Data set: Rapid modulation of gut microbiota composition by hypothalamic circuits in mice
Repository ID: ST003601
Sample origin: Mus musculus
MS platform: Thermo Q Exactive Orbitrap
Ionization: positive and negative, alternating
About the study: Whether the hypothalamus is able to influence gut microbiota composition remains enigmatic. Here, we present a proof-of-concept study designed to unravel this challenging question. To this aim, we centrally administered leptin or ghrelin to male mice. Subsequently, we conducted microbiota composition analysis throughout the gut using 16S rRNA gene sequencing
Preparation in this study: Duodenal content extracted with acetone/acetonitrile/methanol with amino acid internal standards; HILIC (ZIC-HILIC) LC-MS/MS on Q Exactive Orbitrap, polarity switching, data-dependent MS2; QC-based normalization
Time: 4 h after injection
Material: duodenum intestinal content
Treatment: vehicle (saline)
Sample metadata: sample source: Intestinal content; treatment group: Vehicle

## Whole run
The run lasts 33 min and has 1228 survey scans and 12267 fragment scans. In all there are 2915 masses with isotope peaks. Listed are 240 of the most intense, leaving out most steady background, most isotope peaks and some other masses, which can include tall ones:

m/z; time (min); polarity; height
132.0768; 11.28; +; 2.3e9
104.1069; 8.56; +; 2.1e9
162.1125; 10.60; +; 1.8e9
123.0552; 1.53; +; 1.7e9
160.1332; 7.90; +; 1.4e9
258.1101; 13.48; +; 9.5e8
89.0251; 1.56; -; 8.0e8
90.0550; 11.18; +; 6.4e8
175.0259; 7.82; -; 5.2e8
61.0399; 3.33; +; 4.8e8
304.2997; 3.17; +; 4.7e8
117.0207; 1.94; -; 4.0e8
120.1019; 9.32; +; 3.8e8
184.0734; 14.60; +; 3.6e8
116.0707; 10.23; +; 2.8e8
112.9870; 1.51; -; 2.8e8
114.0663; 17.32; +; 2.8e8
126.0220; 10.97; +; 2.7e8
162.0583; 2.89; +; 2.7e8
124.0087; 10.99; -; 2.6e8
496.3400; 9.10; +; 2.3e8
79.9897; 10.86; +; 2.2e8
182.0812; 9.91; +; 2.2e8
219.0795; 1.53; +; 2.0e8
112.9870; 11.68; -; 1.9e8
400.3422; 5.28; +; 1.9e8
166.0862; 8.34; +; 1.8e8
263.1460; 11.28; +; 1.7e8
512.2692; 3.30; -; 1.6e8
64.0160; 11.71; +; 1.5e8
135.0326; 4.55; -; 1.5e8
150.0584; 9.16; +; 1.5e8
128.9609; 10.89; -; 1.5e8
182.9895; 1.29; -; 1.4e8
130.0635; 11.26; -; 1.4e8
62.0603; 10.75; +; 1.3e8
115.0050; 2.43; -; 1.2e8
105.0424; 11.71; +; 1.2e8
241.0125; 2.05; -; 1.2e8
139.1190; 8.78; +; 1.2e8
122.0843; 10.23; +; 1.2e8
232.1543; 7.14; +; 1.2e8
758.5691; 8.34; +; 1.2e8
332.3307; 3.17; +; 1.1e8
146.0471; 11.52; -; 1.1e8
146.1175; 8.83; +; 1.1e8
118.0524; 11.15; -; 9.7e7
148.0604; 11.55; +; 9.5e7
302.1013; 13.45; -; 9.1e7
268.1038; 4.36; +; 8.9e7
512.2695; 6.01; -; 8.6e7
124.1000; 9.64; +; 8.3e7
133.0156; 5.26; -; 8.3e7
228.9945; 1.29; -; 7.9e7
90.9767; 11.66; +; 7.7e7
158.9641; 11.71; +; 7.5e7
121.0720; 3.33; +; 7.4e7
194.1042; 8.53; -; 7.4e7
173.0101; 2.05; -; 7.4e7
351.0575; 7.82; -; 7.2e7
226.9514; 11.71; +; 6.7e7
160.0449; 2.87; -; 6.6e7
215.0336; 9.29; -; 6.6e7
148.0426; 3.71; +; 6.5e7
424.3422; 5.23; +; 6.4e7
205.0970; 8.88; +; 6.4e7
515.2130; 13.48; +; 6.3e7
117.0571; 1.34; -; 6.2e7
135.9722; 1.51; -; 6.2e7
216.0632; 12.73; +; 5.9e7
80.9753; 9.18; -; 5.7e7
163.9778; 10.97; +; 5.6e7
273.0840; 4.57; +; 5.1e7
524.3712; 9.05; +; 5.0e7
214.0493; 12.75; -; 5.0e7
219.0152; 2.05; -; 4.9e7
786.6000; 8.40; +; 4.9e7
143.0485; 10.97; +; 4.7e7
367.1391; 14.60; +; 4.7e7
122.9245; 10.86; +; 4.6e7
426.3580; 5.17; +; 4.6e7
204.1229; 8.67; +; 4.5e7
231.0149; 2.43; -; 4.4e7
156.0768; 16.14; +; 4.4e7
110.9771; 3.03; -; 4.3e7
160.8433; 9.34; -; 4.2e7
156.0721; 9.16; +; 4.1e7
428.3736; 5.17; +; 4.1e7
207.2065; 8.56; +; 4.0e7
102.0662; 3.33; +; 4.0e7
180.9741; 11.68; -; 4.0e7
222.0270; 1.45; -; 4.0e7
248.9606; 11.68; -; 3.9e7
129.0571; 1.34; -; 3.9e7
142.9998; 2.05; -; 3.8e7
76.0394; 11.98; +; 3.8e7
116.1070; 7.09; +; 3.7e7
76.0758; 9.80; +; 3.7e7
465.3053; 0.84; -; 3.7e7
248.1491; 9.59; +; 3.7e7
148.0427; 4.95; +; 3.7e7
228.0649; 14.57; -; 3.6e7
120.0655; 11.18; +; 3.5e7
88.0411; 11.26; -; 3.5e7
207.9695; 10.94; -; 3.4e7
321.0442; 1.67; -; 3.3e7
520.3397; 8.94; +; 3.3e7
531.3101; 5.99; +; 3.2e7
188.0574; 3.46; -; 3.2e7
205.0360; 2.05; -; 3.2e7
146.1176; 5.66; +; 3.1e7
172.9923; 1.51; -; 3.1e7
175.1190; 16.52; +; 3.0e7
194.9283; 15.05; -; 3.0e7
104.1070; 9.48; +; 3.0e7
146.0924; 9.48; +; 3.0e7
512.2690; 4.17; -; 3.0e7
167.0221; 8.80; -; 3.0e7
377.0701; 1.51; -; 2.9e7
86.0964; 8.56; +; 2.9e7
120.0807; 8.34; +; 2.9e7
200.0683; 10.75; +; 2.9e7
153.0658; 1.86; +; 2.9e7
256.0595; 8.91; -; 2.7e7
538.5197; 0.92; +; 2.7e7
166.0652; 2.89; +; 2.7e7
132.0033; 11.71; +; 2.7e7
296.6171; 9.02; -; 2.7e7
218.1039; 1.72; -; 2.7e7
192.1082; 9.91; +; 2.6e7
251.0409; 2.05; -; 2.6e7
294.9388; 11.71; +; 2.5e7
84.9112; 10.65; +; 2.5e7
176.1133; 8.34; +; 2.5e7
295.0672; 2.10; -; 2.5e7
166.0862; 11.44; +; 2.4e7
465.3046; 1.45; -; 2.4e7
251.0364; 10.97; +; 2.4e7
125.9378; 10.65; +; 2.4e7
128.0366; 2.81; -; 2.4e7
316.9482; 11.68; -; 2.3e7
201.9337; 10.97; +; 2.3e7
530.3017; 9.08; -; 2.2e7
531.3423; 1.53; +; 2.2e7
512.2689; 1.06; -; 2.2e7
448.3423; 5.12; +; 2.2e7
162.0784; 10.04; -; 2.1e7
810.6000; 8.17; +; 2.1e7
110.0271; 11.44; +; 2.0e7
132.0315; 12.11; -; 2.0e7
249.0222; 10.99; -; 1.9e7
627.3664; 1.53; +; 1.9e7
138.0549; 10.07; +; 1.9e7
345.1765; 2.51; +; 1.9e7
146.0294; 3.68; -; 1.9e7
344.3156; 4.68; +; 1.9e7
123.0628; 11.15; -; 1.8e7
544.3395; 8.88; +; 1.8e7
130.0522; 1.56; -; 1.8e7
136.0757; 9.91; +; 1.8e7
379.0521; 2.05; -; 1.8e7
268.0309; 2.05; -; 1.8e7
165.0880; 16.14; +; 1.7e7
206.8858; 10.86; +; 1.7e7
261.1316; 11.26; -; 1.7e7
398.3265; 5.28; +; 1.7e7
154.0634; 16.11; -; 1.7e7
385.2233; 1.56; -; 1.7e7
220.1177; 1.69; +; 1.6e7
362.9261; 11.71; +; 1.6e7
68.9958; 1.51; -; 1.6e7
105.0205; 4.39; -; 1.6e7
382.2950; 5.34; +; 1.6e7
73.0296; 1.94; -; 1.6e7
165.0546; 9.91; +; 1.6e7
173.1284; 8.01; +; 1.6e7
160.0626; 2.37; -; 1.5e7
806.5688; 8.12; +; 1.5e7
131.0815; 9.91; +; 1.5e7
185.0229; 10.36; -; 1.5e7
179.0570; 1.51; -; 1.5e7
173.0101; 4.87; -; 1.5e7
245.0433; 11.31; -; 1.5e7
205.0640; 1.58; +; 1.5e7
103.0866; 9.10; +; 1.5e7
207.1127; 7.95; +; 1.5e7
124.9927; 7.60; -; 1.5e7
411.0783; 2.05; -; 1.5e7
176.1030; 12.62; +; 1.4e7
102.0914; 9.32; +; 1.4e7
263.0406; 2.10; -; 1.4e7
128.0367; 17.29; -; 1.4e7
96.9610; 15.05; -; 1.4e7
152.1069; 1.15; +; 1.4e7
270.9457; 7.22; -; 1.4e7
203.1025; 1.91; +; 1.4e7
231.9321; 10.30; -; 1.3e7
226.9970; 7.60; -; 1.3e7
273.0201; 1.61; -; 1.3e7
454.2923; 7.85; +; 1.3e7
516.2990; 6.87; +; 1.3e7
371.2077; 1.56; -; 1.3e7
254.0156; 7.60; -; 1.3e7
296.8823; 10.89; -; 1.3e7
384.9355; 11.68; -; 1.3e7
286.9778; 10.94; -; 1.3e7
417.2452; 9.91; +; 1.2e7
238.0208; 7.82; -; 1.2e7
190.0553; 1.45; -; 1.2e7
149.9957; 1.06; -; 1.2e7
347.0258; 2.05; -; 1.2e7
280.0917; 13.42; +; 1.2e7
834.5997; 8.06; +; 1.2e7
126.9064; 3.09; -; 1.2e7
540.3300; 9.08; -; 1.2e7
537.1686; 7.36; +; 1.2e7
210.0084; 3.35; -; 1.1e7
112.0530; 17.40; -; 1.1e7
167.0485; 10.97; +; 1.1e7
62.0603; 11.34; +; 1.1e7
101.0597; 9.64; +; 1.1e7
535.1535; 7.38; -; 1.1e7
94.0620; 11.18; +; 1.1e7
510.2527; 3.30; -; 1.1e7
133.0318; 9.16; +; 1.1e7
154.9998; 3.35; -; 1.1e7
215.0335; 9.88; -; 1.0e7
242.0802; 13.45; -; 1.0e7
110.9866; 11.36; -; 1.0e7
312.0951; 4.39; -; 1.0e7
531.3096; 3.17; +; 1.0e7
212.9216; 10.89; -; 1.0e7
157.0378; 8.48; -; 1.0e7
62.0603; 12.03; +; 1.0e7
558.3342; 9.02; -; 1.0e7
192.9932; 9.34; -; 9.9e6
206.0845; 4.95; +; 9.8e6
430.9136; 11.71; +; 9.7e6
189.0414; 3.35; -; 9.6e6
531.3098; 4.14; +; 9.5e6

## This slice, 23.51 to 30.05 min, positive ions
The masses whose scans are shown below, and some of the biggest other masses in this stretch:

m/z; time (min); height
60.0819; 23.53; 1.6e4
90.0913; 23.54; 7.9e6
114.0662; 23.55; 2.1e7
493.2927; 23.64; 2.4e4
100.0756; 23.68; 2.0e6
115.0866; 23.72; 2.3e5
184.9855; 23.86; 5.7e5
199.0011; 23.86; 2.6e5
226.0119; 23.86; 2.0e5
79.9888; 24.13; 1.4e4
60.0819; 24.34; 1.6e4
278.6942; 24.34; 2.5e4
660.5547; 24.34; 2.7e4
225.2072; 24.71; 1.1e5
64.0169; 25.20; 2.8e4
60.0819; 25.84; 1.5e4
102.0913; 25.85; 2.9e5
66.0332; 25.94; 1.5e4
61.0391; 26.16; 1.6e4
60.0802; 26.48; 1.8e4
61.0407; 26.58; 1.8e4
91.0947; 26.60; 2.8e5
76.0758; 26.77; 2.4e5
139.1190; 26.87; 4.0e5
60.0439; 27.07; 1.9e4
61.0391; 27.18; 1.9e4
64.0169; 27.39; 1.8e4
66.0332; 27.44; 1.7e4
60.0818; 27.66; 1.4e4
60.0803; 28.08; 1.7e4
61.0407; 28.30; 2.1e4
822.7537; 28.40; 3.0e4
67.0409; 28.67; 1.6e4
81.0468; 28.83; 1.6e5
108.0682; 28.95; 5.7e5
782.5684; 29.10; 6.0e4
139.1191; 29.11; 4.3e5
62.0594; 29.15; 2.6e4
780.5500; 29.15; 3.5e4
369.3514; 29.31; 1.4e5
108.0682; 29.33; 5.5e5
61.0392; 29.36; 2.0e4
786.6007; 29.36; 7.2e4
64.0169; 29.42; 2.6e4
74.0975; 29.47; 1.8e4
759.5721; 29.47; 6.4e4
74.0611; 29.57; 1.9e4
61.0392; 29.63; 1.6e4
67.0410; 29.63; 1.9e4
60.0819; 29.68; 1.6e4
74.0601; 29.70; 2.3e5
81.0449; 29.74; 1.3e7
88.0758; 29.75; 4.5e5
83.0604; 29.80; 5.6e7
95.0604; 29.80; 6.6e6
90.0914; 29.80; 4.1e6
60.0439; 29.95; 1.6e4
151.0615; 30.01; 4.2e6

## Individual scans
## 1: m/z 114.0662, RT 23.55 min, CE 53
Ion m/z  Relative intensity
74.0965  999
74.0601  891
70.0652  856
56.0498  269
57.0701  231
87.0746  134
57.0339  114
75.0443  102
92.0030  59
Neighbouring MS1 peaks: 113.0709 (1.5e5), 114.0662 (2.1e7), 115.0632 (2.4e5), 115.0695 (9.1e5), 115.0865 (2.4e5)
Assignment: The ion is C4H8N3O+. This scan alone may not settle the call.

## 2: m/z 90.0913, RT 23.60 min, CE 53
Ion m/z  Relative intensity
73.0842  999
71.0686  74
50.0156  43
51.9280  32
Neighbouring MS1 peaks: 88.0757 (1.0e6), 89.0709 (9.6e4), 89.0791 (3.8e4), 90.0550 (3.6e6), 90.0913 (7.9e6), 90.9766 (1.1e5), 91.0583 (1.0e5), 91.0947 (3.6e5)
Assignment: The ion is C4H12NO+. Some main peaks are unassigned, so the spectrum may be mixed.

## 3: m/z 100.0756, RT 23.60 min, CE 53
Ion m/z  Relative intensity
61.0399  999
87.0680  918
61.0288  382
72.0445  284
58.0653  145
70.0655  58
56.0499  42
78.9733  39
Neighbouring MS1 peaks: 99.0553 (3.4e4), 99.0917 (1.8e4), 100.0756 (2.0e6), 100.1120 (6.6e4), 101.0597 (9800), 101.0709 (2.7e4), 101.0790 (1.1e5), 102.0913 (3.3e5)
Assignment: The ion is C5H10NO+. Some main peaks are unassigned, so the spectrum may be mixed.

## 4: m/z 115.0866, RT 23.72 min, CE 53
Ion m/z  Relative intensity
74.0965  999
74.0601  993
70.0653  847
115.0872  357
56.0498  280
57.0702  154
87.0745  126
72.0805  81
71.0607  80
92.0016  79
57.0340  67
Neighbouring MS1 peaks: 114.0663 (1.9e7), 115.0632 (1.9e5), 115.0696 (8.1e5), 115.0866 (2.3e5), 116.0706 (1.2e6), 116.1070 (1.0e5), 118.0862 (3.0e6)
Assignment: The ion is C5H11N2O+. (p = 1.00) The spectrum may be mixed.
Peak assignments:
115.0872 C5H11N2O+ (precursor)
74.0601 C3H8NO+ loss of C2H3N
72.0805 C4H10N+ loss of HNCO
71.0607 C3H7N2+ loss of C2H4O
70.0653 C4H8N+ loss of CH3NO
57.0702 C4H9+ loss of CH2N2O
57.0340 C3H5O+ loss of C2H6N2
56.0498 C3H6N+ loss of C2H5NO

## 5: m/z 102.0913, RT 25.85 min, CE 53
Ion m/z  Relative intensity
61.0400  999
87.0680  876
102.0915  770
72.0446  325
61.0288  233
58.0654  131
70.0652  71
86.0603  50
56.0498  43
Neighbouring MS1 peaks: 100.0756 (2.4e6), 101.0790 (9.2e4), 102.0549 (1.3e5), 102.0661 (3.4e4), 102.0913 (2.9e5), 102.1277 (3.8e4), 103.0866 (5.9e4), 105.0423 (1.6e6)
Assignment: The ion is C5H12NO+. (p = 0.96).
Peak assignments:
102.0915 C5H12NO+ (precursor)
86.0603 C4H8NO+ loss of CH4
72.0446 C3H6NO+ loss of C2H6
70.0652 C4H8N+ loss of CH4O
58.0654 C3H8N+ loss of C2H4O
56.0498 C3H6N+ loss of C2H6O

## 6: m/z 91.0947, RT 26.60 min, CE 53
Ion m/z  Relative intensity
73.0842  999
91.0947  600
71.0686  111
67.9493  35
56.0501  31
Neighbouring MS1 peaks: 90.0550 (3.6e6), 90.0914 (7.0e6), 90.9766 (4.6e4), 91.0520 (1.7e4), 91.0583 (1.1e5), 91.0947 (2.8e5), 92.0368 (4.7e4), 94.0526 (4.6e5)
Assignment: The ion is C4H12NO+. What was isolated is the M+1 isotope of that ion.

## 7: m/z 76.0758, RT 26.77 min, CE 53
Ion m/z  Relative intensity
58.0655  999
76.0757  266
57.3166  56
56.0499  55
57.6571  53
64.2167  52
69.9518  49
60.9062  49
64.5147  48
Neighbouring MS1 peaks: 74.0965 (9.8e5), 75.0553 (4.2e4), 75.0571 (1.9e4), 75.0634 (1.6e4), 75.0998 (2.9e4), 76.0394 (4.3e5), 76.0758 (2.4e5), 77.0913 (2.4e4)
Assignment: C3H10NO+; most likely C3H9NO as [M+H]+. No structure assigned. (p = 0.87) Likely class: Organonitrogen compounds. The spectrum may be mixed.
Peak assignments:
76.0757 C3H10NO+ (precursor)
58.0655 C3H8N+ loss of H2O
Candidates for C3H9NO [M+H]+, with the chance of each:
21% Trimethylamine N-oxide, C[N+](C)(C)[O-]
10% 1-Amino-2-propanol, CC(O)CN
69% something else

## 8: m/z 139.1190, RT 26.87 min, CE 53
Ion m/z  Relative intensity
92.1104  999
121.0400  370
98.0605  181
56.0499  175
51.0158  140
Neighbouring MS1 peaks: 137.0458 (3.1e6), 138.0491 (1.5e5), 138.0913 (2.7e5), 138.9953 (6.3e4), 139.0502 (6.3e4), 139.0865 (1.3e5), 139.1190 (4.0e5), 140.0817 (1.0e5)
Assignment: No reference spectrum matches. No formula scored well.

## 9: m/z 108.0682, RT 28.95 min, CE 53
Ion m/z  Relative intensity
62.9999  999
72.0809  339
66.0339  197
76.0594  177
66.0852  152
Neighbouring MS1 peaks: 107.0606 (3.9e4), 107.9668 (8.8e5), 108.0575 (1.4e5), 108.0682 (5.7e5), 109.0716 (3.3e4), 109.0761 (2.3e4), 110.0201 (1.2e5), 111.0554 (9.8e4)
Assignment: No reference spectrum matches. No formula scored well. By mass alone: 66.0339 C4H4N+. The spectrum may be mixed.

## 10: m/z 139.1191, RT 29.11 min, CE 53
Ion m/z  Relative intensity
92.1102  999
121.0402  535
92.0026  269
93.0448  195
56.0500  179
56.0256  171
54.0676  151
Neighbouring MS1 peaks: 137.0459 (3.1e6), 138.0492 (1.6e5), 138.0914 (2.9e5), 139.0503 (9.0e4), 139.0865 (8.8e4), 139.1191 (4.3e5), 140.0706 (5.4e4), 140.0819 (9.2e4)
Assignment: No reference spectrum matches. No formula scored well.

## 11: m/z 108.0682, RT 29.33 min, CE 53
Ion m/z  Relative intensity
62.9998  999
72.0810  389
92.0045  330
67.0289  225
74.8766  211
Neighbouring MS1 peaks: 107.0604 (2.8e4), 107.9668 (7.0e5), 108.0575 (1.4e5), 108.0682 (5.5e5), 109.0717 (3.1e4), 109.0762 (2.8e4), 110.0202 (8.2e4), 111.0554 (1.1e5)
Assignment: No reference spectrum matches. No formula scored well. By mass alone: 67.0289 C3H3N2+. The spectrum may be mixed.

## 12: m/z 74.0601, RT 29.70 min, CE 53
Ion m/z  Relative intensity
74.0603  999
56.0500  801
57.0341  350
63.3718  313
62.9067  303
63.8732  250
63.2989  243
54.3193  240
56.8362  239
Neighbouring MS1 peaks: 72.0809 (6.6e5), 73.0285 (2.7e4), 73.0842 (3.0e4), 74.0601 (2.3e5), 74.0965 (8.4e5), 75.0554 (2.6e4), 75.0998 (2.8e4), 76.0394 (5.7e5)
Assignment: The ion is C3H8NO+. The spectrum may be mixed.

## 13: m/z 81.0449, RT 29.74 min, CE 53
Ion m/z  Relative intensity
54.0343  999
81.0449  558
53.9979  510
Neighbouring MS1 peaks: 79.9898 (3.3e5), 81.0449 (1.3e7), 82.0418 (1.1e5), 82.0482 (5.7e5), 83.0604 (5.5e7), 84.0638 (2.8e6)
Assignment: C4H5N2+; most likely C4H4N2 as [M+H]+. No structure assigned. (p = 0.88).
Peak assignments:
81.0449 C4H5N2+ (precursor)
54.0343 C3H4N+ loss of HCN
Candidates for C4H4N2 [M+H]+, with the chance of each:
15% Pyrimidine, c1cncnc1
7% Pyridazine, c1ccnnc1
7% Pyrazine, c1cnccn1
71% something else

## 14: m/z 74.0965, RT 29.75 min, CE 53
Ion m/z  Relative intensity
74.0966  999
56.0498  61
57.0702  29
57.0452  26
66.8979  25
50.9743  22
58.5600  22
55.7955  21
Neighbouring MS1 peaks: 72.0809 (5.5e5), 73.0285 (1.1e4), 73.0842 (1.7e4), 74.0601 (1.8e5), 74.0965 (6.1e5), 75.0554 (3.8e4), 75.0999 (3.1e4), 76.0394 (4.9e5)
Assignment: Ion formula probably C4H12N+.

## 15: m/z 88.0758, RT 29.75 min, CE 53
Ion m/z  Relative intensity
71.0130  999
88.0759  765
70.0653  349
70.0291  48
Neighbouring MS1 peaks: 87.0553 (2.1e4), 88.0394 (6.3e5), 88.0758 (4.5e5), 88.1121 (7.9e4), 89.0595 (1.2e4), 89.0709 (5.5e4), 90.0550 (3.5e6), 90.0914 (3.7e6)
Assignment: C4H10NO+; most likely C4H9NO as [M+H]+. No structure assigned. The spectrum may be mixed.

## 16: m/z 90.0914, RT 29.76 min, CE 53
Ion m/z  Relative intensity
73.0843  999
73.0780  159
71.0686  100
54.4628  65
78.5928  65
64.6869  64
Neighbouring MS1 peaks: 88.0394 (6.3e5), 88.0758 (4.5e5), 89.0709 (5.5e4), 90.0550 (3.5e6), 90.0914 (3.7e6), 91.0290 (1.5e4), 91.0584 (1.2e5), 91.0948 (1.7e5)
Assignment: The ion is C4H12NO+. Some main peaks are unassigned, so the spectrum may be mixed.

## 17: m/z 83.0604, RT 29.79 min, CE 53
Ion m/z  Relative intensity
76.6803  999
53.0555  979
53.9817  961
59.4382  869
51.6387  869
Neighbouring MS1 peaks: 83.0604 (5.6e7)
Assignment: The ion is C4H7N2+. This scan alone may not settle the call. Some main peaks are unassigned, so the spectrum may be mixed.

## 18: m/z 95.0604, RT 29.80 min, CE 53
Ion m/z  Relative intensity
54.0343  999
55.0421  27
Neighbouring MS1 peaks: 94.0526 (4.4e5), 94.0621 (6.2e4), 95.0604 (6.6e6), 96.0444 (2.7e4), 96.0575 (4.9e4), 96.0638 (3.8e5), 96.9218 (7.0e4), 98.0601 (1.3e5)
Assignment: The ion is C5H7N2+. (p = 1.00).
Peak assignments:
54.0343 C3H4N+ loss of C2H3N

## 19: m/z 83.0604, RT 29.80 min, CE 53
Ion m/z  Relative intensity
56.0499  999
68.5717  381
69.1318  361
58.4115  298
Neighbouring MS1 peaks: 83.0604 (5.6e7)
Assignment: The ion is C4H7N2+. This scan alone may not settle the call. Some main peaks are unassigned, so the spectrum may be mixed.

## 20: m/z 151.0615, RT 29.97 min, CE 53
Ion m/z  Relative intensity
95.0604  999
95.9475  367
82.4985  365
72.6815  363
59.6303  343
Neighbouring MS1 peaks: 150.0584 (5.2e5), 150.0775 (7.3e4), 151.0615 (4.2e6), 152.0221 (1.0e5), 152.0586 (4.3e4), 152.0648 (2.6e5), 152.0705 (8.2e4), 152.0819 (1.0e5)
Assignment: Ion formula probably C6H7N4O+. This scan alone may not settle the call. Some main peaks are unassigned, so the spectrum may be mixed.

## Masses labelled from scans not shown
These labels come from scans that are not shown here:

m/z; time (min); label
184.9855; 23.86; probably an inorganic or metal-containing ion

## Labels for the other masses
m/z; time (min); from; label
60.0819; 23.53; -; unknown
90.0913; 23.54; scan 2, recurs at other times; probably C4H12NO+ (the spectrum may be mixed) (perhaps background, or a peak's tail)
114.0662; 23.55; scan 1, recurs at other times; probably C4H8N3O+ (perhaps background, or a peak's tail)
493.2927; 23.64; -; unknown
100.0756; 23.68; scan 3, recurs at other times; probably C5H10NO+ (the spectrum may be mixed) (perhaps background, or a peak's tail)
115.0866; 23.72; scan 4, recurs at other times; C5H11N2O+ (the spectrum may be mixed) (perhaps background, or a peak's tail)
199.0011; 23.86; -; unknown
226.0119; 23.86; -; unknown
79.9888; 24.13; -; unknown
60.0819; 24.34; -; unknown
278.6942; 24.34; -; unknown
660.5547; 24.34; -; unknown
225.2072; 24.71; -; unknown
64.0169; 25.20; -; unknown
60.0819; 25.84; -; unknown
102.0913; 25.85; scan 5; C5H12NO+
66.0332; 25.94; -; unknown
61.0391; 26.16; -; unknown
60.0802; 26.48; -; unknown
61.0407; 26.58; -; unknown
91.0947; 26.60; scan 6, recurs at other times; perhaps an isotope peak of C4H12NO+ (perhaps background, or a peak's tail)
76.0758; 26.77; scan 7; probably C3H9NO [M+H]+ (the spectrum may be mixed)
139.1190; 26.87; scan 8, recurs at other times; unknown (perhaps background, or a peak's tail)
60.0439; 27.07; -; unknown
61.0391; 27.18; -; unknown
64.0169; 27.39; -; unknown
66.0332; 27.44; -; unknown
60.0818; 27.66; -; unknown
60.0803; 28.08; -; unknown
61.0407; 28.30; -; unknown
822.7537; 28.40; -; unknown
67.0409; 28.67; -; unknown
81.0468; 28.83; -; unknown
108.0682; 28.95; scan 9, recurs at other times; unknown (perhaps background, or a peak's tail)
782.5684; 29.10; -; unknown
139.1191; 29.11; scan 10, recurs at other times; unknown (perhaps background, or a peak's tail)
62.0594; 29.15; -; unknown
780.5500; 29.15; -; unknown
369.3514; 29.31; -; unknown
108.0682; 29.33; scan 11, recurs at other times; unknown (perhaps background, or a peak's tail)
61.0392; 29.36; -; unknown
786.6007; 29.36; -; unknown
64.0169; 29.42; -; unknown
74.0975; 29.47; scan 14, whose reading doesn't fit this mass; unknown
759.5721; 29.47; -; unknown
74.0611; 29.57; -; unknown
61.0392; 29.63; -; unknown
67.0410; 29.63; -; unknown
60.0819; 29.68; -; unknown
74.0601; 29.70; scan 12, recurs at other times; probably C3H8NO+ (the spectrum may be mixed) (perhaps background, or a peak's tail)
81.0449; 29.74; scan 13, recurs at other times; probably C4H4N2 [M+H]+ (perhaps background, or a peak's tail)
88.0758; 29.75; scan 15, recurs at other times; probably C4H9NO [M+H]+ (the spectrum may be mixed) (perhaps background, or a peak's tail)
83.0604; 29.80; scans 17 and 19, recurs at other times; probably C4H7N2+ (the spectrum may be mixed) (perhaps background, or a peak's tail)
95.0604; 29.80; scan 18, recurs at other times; C5H7N2+ (perhaps background, or a peak's tail)
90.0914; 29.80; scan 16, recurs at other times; probably C4H12NO+ (the spectrum may be mixed) (perhaps background, or a peak's tail)
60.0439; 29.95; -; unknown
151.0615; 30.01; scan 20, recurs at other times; tentatively C6H7N4O+ (the spectrum may be mixed) (perhaps background, or a peak's tail)